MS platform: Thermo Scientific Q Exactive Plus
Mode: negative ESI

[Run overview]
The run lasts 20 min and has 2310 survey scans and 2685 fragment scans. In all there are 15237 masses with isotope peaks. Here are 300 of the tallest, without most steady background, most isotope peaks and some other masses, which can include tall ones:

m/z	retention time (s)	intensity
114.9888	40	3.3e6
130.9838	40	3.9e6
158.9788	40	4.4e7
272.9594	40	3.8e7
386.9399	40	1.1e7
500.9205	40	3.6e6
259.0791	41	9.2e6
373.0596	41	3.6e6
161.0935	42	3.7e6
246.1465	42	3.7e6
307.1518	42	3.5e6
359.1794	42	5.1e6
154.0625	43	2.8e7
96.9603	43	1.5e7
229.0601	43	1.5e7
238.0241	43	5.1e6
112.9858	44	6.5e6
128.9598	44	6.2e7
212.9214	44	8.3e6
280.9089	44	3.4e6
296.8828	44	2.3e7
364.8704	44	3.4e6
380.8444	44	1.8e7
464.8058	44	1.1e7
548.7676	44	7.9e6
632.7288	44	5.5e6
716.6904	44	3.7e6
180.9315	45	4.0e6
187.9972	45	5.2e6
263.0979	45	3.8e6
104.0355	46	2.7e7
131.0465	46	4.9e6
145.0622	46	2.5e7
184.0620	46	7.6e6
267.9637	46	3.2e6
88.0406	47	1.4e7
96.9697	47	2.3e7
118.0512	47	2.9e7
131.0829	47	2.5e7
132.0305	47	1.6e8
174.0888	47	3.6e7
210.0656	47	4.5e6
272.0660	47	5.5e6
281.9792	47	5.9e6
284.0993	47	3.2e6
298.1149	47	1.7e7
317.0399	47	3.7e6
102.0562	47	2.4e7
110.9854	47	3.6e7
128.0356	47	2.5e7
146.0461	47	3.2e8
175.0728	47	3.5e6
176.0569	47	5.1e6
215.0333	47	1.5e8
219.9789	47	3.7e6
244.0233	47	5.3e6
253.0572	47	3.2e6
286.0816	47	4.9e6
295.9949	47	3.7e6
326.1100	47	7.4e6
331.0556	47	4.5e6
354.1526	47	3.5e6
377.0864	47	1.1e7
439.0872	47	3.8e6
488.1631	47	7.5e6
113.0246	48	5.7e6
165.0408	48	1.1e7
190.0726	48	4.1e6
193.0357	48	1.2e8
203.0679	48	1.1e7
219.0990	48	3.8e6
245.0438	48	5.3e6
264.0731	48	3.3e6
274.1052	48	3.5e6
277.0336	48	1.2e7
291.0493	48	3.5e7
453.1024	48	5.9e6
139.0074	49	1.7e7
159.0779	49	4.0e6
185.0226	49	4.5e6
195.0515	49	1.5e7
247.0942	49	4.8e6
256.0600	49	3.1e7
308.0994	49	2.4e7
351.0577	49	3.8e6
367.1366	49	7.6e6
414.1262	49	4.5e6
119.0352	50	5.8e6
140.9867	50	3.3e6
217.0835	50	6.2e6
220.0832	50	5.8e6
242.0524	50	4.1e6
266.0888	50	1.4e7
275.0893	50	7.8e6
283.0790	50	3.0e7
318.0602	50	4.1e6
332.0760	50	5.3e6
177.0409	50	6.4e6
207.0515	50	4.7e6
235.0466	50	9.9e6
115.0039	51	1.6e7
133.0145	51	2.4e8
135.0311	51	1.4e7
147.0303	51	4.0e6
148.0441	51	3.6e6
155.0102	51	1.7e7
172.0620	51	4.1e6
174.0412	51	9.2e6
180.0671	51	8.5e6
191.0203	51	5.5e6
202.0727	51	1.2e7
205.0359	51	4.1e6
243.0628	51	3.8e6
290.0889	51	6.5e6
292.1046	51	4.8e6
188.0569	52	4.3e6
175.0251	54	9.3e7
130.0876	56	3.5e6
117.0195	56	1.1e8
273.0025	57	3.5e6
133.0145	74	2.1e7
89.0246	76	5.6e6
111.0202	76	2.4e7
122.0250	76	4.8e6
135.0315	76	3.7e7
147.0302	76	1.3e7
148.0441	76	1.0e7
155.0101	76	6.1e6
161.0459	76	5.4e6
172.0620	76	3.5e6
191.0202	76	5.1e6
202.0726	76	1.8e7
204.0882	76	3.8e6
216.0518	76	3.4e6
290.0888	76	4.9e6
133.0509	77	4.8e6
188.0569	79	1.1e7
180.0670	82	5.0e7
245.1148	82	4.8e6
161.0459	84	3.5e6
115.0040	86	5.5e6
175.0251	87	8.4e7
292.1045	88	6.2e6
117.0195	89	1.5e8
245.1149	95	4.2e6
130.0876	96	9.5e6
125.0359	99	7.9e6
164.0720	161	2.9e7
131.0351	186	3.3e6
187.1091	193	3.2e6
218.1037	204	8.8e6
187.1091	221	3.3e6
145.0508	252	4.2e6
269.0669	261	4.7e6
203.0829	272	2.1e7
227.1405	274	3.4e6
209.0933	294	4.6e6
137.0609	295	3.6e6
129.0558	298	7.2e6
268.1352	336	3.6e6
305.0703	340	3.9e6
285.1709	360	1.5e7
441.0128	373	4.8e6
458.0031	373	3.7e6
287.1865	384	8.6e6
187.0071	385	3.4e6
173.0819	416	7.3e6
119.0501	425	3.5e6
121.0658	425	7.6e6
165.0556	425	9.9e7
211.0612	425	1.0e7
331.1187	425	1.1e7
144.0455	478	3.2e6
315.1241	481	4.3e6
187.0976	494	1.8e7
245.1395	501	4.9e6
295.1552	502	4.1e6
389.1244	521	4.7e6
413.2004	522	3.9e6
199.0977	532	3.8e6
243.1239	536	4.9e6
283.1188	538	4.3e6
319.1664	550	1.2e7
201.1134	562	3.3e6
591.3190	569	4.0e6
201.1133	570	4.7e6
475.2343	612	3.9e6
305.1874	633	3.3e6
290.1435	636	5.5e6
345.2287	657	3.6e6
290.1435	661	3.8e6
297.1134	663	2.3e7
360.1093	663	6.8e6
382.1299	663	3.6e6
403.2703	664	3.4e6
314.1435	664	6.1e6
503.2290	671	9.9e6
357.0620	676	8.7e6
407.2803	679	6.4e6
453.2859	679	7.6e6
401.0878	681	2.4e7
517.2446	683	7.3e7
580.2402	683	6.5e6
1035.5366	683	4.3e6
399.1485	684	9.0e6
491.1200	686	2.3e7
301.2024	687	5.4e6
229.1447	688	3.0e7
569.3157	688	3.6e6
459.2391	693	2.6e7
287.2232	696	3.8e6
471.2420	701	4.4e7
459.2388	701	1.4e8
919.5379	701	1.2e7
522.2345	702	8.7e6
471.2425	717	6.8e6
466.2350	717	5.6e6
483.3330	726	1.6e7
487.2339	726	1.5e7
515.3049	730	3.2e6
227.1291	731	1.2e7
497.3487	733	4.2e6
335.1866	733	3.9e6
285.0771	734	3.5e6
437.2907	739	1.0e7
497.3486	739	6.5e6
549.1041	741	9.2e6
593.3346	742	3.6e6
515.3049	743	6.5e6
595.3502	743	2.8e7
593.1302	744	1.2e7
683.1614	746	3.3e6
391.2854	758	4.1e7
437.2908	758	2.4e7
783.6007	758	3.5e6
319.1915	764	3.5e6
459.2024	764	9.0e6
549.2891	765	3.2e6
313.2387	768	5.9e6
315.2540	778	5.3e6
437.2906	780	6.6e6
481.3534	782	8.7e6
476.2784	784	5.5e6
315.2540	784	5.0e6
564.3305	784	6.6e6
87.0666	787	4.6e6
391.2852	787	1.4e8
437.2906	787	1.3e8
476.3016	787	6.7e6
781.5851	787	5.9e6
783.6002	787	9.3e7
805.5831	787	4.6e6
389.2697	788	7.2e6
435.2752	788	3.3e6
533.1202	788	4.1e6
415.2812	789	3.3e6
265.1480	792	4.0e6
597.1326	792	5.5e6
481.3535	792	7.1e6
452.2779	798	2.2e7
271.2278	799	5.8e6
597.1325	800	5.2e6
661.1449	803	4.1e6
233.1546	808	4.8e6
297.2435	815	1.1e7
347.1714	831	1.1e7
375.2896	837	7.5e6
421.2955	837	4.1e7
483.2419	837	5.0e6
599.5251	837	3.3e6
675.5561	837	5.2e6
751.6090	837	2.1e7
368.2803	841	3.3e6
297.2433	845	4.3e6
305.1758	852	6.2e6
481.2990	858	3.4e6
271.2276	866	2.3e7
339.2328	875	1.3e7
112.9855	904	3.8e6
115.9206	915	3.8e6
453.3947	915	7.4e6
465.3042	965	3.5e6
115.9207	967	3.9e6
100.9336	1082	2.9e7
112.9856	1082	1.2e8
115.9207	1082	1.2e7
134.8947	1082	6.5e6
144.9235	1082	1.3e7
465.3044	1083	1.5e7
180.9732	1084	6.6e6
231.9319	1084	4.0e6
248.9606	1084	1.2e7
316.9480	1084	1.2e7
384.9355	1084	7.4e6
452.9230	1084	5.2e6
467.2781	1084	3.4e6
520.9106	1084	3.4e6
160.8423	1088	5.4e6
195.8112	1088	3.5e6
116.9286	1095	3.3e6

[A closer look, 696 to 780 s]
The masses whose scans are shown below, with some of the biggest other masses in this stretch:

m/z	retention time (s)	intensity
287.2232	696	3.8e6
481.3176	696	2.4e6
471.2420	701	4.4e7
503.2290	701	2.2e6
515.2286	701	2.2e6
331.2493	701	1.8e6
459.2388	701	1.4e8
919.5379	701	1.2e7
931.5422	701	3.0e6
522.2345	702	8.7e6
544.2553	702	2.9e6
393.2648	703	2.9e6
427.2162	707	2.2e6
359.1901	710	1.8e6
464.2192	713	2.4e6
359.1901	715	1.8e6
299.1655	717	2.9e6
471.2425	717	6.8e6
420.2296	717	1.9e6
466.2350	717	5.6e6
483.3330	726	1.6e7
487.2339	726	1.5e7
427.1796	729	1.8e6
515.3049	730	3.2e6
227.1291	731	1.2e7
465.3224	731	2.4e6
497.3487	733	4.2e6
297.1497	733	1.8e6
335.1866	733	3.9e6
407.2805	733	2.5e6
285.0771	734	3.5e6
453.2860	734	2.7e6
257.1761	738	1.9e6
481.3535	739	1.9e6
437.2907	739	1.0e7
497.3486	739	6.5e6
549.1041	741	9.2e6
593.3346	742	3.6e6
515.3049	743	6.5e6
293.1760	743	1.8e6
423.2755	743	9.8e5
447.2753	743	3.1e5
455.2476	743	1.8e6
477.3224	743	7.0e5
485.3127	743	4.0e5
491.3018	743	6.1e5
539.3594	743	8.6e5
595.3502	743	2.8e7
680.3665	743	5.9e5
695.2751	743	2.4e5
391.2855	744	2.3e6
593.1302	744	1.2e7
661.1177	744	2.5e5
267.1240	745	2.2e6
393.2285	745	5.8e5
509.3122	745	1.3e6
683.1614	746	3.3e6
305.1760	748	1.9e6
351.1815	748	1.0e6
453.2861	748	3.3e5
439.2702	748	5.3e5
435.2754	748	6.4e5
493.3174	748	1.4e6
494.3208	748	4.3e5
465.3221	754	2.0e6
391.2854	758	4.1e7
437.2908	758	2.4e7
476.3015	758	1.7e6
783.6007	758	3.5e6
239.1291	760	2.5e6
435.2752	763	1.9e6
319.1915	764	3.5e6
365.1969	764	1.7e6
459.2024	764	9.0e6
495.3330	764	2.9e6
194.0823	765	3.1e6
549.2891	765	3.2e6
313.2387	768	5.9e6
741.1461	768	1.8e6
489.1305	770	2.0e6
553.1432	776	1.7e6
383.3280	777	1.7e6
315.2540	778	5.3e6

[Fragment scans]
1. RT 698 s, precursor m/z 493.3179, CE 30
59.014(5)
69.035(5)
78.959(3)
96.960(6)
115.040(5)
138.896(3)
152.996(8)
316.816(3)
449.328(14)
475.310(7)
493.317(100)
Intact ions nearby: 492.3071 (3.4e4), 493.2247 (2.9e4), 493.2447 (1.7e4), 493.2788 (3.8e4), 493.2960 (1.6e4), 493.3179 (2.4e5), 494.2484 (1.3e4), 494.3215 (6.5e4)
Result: Best ion formula, uncertain: C28H45O7-. A better scan would help confirm this.

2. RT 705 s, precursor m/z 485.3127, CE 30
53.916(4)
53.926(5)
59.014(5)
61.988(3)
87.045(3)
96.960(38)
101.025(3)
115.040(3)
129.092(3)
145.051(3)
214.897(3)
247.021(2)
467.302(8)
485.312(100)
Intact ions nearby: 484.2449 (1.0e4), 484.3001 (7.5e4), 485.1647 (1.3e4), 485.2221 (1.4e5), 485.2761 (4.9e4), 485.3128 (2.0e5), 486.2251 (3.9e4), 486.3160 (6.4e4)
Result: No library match. No formula scored well. The spectrum may be mixed.

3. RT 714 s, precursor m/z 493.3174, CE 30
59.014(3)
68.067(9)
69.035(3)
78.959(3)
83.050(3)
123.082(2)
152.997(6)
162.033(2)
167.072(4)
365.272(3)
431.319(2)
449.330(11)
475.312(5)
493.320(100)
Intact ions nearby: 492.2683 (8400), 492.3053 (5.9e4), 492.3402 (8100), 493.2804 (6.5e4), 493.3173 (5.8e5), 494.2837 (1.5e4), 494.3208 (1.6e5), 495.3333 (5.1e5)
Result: Best ion formula, uncertain: C28H45O7-.

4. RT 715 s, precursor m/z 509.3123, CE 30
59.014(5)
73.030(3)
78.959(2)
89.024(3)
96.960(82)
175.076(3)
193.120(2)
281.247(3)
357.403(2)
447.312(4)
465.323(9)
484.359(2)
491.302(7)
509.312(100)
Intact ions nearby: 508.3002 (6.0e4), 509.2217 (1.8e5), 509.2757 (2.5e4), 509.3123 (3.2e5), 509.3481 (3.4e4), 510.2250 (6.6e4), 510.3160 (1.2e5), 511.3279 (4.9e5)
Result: Best ion formula, uncertain: C28H45O8-.

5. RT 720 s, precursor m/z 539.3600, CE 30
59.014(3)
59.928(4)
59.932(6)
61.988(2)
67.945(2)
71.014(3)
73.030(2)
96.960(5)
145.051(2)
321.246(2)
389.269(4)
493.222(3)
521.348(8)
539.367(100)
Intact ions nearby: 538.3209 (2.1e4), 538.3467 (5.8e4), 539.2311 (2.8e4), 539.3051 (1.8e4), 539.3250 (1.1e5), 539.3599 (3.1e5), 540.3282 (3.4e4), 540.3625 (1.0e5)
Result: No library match. No formula scored well. Mass differences fit H2O to 521.348.

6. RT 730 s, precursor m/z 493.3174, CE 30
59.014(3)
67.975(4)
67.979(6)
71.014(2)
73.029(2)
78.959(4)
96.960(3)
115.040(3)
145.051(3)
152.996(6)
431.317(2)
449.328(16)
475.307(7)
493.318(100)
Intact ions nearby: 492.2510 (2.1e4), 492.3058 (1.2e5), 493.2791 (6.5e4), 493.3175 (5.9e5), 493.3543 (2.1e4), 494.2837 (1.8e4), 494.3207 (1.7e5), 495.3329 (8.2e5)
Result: Best ion formula, uncertain: C28H45O7-. (p = 0.81).
Peak formulas, by exact mass: 59.014 = C2H3O2- | 71.014 = C3H3O2- | 73.029 = C3H5O2- | 115.040 = C5H7O3- | 145.051 = C6H9O4- | 431.317 = C27H43O4- (loss of CH2O3) | 449.328 = C27H45O5- (loss of CO2) | 475.307 = C28H43O6- (loss of H2O) | 493.318 = C28H45O7- precursor

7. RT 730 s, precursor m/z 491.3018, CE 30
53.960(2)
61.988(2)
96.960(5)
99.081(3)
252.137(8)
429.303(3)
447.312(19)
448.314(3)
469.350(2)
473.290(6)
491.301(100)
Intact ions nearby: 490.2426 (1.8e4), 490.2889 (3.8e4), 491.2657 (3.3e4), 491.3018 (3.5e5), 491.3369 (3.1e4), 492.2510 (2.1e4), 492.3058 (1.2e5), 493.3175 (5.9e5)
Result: Best ion formula, uncertain: C28H43O7-. (p = 0.78).
Peak formulas, by exact mass: 99.081 = C6H11O- | 252.137 = C14H20O4-• | 429.303 = C27H41O4- (loss of CH2O3) | 447.312 = C27H43O5- (loss of CO2) | 473.290 = C28H41O6- (loss of H2O) | 491.301 = C28H43O7- precursor

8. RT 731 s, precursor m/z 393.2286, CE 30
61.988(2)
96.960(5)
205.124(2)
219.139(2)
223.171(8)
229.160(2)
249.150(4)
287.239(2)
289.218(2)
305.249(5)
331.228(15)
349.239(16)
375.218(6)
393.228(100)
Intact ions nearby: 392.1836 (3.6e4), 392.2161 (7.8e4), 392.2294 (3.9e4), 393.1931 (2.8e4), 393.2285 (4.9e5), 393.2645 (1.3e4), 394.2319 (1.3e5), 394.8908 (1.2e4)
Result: The ion is C22H33O6-. (p = 1.00).
Peak formulas, by exact mass: 205.124 = C13H17O2- | 219.139 = C14H19O2- | 223.171 = C14H23O2- | 229.160 = C16H21O- | 249.150 = C15H21O3- | 287.239 = C20H31O- | 289.218 = C19H29O2- | 305.249 = C20H33O2- (loss of C2O4) | 331.228 = C21H31O3- (loss of CH2O3) | 349.239 = C21H33O4- (loss of CO2) | 375.218 = C22H31O5- (loss of H2O) | 393.228 = C22H33O6- precursor

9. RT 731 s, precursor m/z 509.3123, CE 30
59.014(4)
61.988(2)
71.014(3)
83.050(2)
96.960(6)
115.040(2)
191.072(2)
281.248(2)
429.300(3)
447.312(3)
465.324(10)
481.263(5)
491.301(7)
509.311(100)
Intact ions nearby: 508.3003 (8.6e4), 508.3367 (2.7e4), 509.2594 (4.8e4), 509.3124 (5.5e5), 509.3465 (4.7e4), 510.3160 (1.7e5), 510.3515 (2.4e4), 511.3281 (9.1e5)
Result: Best ion formula, uncertain: C28H45O8-. (p = 0.85).
Peak formulas, by exact mass: 59.014 = C2H3O2- | 71.014 = C3H3O2- | 83.050 = C5H7O- | 115.040 = C5H7O3- | 191.072 = C11H11O3- | 281.248 = C18H33O2- | 429.300 = C27H41O4- (loss of CH4O4) | 447.312 = C27H43O5- (loss of CH2O3) | 465.324 = C27H45O6- (loss of CO2) | 491.301 = C28H43O7- (loss of H2O) | 509.311 = C28H45O8- precursor

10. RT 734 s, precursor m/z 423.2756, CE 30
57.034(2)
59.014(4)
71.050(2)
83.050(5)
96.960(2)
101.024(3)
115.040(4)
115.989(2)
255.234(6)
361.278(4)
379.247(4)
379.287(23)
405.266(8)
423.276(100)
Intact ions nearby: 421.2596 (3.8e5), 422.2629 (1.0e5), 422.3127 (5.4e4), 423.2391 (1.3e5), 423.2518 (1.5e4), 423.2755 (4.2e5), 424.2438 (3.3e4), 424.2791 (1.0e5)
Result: The ion is C24H39O6-. (p = 1.00).
Peak formulas, by exact mass: 57.034 = C3H5O- | 59.014 = C2H3O2- | 71.050 = C4H7O- | 83.050 = C5H7O- | 101.024 = C4H5O3- | 115.040 = C5H7O3- | 255.234 = C16H31O2- | 379.287 = C23H39O4- (loss of CO2) | 405.266 = C24H37O5- (loss of H2O) | 423.276 = C24H39O6- precursor

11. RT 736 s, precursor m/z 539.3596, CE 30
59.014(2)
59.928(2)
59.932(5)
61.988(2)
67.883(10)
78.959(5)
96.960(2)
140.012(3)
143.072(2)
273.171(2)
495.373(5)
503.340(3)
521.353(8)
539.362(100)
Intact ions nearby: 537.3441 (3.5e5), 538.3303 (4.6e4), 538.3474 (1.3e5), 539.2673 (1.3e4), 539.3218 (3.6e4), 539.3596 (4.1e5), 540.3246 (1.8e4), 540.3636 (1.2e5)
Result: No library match. No formula scored well.

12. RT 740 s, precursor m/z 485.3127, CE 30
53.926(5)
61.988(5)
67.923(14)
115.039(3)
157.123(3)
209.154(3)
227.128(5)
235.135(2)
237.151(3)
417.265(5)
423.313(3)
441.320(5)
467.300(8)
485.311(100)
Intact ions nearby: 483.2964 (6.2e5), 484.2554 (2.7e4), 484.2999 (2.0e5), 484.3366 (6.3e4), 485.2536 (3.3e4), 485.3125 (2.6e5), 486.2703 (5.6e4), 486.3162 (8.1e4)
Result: Best ion formula, uncertain: C26H45O8-. Another ion of the same compound would help confirm this. (p = 0.57).
Peak formulas, by exact mass: 115.039 = C5H7O3- | 157.123 = C9H17O2- | 209.154 = C13H21O2- | 227.128 = C12H19O4- | 417.265 = C25H37O5- | 423.313 = C25H43O5- (loss of CH2O3) | 441.320 = C25H45O6- (loss of CO2) | 467.300 = C26H43O7- (loss of H2O) | 485.311 = C26H45O8- precursor

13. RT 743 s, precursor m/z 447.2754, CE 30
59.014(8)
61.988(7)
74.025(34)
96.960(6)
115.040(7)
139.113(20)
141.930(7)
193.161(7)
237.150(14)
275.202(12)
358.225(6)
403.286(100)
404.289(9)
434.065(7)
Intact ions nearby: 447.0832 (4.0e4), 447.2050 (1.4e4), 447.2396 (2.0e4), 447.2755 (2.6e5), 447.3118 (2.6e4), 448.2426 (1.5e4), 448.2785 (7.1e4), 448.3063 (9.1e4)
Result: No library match. No formula scored well. Mass differences fit CO2 to 403.286.

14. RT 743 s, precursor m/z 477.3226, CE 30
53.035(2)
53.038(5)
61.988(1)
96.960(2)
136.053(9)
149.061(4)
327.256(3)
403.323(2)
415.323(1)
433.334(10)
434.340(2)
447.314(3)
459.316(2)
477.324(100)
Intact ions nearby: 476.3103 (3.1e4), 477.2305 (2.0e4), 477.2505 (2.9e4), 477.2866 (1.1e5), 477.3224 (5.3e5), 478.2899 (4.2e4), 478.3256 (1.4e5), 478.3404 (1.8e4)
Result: The ion is C28H45O6-. (p = 0.96). Class: Prenol lipids.
Peak formulas, by exact mass: 136.053 = C8H8O2-• | 149.061 = C9H9O2- | 403.323 = C26H43O3- (loss of C2H2O3) | 415.323 = C27H43O3- (loss of CH2O3) | 433.334 = C27H45O4- (loss of CO2) | 477.324 = C28H45O6- precursor

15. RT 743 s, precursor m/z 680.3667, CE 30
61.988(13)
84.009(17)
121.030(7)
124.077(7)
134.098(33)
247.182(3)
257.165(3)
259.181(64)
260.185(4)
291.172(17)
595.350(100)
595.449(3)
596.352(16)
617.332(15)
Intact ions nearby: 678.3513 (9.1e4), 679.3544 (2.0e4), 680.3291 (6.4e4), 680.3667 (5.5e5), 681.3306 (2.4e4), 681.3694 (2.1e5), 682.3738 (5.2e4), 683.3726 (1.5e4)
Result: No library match. No formula scored well.

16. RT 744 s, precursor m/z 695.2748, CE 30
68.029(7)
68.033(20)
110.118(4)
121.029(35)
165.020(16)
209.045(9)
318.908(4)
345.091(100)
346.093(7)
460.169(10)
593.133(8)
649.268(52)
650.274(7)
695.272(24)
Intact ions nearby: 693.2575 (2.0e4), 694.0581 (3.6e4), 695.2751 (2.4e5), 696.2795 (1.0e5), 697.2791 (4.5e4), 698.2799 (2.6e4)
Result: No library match. Formula candidates: C37H44ClN2O9- 0.10. Mass differences fit CH2O2 to 649.268.

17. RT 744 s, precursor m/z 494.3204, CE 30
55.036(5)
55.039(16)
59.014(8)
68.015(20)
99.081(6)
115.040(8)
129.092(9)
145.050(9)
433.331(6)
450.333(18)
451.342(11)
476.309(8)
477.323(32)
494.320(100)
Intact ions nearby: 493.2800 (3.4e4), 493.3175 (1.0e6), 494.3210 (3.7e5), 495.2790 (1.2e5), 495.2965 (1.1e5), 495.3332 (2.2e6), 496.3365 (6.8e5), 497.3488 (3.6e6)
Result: Best ion formula, uncertain: C28H45O7-. What was isolated is the M+1 isotope of that ion.

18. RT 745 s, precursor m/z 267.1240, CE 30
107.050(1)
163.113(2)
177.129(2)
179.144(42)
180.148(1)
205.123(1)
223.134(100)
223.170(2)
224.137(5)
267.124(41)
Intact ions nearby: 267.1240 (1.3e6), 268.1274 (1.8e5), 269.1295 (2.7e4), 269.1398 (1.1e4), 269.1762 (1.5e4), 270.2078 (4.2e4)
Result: Likely formula C14H20O5 ([M-H]-, ion C14H19O5-). (p = 0.99).
Peak formulas, by exact mass: 179.144 = C12H19O- (loss of C2O4) | 223.134 = C13H19O3- (loss of CO2) | 267.124 = C14H19O5- precursor
Possible structures for C14H20O5 [M-H]- (probability): CCCCCc1oc(CCC(=O)O)c(C(=O)O)c1C, p=45% | 2-(2-carboxyethyl)-4,5-dipropylfuran-3-carboxylic acid, CCCc1oc(CCC(=O)O)c(C(=O)O)c1CCC, p=4% | something else, p=51%

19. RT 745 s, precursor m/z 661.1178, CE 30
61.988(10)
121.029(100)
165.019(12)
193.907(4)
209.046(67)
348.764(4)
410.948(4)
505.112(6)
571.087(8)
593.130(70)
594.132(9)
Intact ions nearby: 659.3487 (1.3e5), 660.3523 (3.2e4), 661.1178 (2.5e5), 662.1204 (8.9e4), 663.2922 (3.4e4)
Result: Best ion formula, uncertain: C31H26NaO15-. Another ion of the same compound would help confirm this. (p = 0.62).
Peak formulas, by exact mass: 121.029 = C7H5O2- | 165.019 = C8H5O4- | 209.046 = C10H9O5-

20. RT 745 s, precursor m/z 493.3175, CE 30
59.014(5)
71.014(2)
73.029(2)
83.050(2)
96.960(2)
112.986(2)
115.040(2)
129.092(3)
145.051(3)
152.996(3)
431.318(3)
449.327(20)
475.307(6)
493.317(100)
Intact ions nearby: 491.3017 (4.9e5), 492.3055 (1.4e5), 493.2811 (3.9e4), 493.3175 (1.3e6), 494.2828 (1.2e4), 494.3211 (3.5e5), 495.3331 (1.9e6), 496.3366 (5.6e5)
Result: The ion is C28H45O7-. (p = 0.97).
Peak formulas, by exact mass: 59.014 = C2H3O2- | 71.014 = C3H3O2- | 73.029 = C3H5O2- | 83.050 = C5H7O- | 115.040 = C5H7O3- | 129.092 = C7H13O2- | 145.051 = C6H9O4- | 431.318 = C27H43O4- (loss of CH2O3) | 449.327 = C27H45O5- (loss of CO2) | 475.307 = C28H43O6- (loss of H2O) | 493.317 = C28H45O7- precursor

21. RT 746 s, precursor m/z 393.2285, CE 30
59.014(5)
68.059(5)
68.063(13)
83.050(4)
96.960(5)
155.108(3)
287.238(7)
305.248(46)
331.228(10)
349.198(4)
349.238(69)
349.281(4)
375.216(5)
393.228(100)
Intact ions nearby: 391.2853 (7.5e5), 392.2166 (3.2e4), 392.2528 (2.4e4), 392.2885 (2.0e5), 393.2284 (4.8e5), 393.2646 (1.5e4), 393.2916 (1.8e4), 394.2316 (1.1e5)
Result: Likely formula C22H34O6 ([M-H]-, ion C22H33O6-). (p = 0.94).
Peak formulas, by exact mass: 59.014 = C2H3O2- | 83.050 = C5H7O- | 155.108 = C9H15O2- | 287.238 = C20H31O- | 305.248 = C20H33O2- (loss of C2O4) | 331.228 = C21H31O3- (loss of CH2O3) | 349.238 = C21H33O4- (loss of CO2) | 375.216 = C22H31O5- (loss of H2O) | 393.228 = C22H33O6- precursor
Possible structures for C22H34O6 [M-H]- (probability): CC(=CCCC(C)CCC(=O)O)CCC=C(CCC=C(C)CC(=O)O)C(=O)O, p=10% | something else, p=90%

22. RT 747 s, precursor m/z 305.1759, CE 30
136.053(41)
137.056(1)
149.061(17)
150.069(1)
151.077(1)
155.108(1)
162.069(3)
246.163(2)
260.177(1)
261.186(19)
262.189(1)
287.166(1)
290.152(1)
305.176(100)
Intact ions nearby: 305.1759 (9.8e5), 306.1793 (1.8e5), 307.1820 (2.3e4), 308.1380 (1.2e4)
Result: The ion is C18H25O4-. (p = 1.00).
Peak formulas, by exact mass: 136.053 = C8H8O2-• | 149.061 = C9H9O2- | 261.186 = C17H25O2- (loss of CO2) | 305.176 = C18H25O4- precursor

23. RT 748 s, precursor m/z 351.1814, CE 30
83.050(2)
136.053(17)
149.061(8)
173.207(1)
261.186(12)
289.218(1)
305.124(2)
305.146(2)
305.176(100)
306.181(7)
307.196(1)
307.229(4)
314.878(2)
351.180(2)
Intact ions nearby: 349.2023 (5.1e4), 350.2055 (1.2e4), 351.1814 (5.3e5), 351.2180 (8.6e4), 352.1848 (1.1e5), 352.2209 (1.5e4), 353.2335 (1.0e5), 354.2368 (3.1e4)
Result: The ion is C19H27O6-. (p = 0.99).
Peak formulas, by exact mass: 136.053 = C8H8O2-• | 149.061 = C9H9O2- | 261.186 = C17H25O2- (loss of C2H2O4) | 305.176 = C18H25O4- (loss of CH2O2) | 351.180 = C19H27O6- precursor

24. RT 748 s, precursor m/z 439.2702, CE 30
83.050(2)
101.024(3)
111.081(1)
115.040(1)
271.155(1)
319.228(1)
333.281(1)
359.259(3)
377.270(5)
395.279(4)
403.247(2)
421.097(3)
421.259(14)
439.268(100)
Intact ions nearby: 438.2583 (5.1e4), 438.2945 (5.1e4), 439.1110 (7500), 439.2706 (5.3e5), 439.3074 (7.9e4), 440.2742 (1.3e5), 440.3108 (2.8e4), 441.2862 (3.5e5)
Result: The ion is C24H39O7-. (p = 0.99).
Peak formulas, by exact mass: 83.050 = C5H7O- | 101.024 = C4H5O3- | 111.081 = C7H11O- | 115.040 = C5H7O3- | 271.155 = C14H23O5- | 319.228 = C20H31O3- | 333.281 = C22H37O2- | 359.259 = C23H35O3- (loss of CH4O4) | 377.270 = C23H37O4- (loss of CH2O3) | 395.279 = C23H39O5- (loss of CO2) | 403.247 = C24H35O5- (loss of 2 H2O) | 421.259 = C24H37O6- (loss of H2O) | 439.268 = C24H39O7- precursor

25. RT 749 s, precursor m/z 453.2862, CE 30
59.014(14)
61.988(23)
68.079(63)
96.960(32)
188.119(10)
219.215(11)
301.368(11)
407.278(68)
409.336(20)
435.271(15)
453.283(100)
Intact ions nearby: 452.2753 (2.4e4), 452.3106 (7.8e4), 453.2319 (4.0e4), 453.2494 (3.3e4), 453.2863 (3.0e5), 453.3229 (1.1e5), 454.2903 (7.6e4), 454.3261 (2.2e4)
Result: The ion is C25H41O7-.

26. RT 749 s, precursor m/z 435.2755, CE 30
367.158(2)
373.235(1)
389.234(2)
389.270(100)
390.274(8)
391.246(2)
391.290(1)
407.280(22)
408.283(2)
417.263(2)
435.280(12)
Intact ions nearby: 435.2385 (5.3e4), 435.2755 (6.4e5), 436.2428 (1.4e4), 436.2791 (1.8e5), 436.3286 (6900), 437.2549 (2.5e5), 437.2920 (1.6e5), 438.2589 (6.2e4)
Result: The ion is C25H39O6-. (p = 1.00). Class: Steroids and steroid derivatives.
Peak formulas, by exact mass: 389.270 = C24H37O4- (loss of CH2O2) | 407.280 = C24H39O5- (loss of CO) | 435.280 = C25H39O6- precursor

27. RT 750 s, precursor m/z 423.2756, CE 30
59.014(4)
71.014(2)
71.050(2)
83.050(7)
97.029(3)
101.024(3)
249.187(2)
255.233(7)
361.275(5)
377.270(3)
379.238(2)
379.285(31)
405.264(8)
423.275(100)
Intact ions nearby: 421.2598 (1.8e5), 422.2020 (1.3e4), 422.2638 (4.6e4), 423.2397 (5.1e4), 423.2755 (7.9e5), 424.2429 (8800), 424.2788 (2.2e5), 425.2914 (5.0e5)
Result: The ion is C24H39O6-. (p = 1.00).
Peak formulas, by exact mass: 59.014 = C2H3O2- | 71.014 = C3H3O2- | 71.050 = C4H7O- | 83.050 = C5H7O- | 97.029 = C5H5O2- | 101.024 = C4H5O3- | 249.187 = C16H25O2- | 255.233 = C16H31O2- | 361.275 = C23H37O3- (loss of CH2O3) | 377.270 = C23H37O4- (loss of CH2O2) | 379.285 = C23H39O4- (loss of CO2) | 405.264 = C24H37O5- (loss of H2O) | 423.275 = C24H39O6- precursor

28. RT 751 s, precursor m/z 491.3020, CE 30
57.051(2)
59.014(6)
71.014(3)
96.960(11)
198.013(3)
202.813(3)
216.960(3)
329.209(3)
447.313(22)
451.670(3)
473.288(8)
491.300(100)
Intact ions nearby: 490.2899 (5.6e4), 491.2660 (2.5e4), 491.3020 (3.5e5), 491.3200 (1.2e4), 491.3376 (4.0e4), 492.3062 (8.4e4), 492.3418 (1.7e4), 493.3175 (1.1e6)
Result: Best ion formula, uncertain: C28H43O7-.

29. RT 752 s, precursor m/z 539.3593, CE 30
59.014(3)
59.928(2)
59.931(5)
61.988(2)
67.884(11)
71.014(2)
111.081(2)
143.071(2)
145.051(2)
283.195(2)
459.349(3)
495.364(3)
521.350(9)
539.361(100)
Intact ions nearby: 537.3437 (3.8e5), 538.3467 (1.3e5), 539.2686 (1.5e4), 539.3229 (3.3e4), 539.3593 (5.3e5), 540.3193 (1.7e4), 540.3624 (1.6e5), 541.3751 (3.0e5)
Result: Best ion formula, uncertain: C30H51O8-. A better scan would help confirm this. (p = 0.81).
Peak formulas, by exact mass: 59.014 = C2H3O2- | 71.014 = C3H3O2- | 111.081 = C7H11O- | 143.071 = C7H11O3- | 145.051 = C6H9O4- | 459.349 = C29H47O4- (loss of CH4O4) | 521.350 = C30H49O7- (loss of H2O) | 539.361 = C30H51O8- precursor

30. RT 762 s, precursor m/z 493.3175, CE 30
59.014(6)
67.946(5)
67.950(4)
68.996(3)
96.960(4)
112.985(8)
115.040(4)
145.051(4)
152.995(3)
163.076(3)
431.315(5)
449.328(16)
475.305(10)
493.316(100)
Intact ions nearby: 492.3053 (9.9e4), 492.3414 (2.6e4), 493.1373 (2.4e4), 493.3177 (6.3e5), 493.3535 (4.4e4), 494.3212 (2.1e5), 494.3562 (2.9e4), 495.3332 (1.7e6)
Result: The ion is C28H45O7-. (p = 0.97).
Peak formulas, by exact mass: 59.014 = C2H3O2- | 115.040 = C5H7O3- | 145.051 = C6H9O4- | 163.076 = C10H11O2- | 431.315 = C27H43O4- (loss of CH2O3) | 449.328 = C27H45O5- (loss of CO2) | 475.305 = C28H43O6- (loss of H2O) | 493.316 = C28H45O7- precursor

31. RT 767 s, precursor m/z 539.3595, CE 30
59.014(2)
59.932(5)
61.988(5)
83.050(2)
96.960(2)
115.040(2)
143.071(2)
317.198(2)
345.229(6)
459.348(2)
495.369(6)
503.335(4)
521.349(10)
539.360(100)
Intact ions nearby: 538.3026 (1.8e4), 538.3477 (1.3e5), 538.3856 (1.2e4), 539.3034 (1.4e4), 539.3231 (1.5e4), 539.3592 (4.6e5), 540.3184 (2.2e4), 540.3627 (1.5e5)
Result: The ion is C30H51O8-. (p = 0.96).
Peak formulas, by exact mass: 59.014 = C2H3O2- | 83.050 = C5H7O- | 115.040 = C5H7O3- | 143.071 = C7H11O3- | 317.198 = C16H29O6- | 345.229 = C18H33O6- | 459.348 = C29H47O4- (loss of CH4O4) | 495.369 = C29H51O6- (loss of CO2) | 503.335 = C30H47O6- (loss of 2 H2O) | 521.349 = C30H49O7- (loss of H2O) | 539.360 = C30H51O8- precursor

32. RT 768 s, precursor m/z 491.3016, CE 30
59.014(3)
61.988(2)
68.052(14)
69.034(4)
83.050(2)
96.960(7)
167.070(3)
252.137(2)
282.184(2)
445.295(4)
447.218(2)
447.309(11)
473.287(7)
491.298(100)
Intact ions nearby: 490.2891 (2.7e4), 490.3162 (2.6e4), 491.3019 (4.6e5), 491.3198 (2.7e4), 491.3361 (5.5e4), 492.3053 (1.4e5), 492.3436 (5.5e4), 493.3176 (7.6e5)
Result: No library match. No formula scored well. Mass differences fit CH2O2 to 445.295.

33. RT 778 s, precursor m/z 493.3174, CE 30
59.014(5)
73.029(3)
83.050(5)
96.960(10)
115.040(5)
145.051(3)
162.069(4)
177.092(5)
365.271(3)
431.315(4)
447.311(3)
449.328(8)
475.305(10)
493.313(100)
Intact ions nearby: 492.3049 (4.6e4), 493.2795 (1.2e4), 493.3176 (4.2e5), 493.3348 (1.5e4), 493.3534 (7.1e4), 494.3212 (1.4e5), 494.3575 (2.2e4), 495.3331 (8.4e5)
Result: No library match. No formula scored well. Mass differences fit H2O to 475.305, CO2 to 449.328, CH2O2 to 447.311.

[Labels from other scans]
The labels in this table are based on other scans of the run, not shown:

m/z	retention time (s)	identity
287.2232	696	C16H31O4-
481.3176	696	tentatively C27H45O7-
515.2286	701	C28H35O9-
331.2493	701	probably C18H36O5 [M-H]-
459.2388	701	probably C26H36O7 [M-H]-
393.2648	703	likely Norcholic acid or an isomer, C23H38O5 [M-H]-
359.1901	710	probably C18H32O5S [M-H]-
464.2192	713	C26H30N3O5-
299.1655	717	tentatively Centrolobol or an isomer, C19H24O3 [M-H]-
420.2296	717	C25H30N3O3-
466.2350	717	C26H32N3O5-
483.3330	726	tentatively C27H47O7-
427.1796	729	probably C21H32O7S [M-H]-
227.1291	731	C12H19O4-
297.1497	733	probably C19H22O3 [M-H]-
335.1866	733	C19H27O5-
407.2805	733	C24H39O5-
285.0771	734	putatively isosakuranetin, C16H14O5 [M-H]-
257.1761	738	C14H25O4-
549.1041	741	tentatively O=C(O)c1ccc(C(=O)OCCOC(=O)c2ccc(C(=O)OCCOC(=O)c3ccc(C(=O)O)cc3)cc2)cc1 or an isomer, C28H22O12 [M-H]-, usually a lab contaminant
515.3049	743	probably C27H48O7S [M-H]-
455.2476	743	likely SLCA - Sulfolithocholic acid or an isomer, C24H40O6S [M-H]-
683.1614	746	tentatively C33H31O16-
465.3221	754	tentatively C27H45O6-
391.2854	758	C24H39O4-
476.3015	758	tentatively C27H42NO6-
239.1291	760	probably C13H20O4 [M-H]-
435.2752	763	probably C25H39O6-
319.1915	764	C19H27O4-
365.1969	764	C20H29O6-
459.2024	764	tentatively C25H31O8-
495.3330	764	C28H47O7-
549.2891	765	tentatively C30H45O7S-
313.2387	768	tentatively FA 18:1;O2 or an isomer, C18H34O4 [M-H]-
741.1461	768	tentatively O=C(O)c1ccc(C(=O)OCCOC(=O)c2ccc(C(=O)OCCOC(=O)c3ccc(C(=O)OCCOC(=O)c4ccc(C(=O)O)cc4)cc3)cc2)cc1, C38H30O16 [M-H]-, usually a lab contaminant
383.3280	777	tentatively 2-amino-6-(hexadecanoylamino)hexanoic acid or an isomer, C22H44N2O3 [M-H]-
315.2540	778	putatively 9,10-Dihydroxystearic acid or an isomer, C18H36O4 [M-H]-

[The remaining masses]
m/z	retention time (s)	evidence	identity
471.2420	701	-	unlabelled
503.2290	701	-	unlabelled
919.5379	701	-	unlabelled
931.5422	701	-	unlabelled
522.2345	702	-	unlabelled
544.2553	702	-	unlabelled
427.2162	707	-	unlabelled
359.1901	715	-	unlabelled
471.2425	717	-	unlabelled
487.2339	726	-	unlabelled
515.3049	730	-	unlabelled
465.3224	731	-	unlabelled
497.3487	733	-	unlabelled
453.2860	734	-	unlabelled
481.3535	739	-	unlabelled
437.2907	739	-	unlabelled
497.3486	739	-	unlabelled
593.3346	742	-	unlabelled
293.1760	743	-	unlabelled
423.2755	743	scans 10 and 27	C24H39O6-
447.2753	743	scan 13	unlabelled
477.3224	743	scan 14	C28H45O6-
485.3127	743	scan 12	tentatively C26H45O8-
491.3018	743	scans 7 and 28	tentatively C28H43O7-
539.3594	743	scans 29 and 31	tentatively C30H51O8-
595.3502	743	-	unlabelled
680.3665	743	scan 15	unlabelled
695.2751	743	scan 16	unlabelled
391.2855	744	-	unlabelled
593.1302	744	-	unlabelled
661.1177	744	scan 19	tentatively C31H26NaO15-
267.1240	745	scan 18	probably C14H20O5 [M-H]-
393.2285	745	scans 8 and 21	probably C22H34O6 [M-H]-
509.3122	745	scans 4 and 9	tentatively C28H45O8-
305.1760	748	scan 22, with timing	C18H25O4-, probably an in-source fragment of the molecule that gives 351.1815 (C19H27O6-)
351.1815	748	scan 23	C19H27O6-
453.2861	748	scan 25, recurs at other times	probably C25H41O7- (perhaps background, or a peak's tail)
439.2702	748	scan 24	C24H39O7-
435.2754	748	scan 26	C25H39O6-
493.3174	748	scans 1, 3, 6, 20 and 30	tentatively C28H45O7-
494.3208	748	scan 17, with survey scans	probably an isotope peak of 493.3174
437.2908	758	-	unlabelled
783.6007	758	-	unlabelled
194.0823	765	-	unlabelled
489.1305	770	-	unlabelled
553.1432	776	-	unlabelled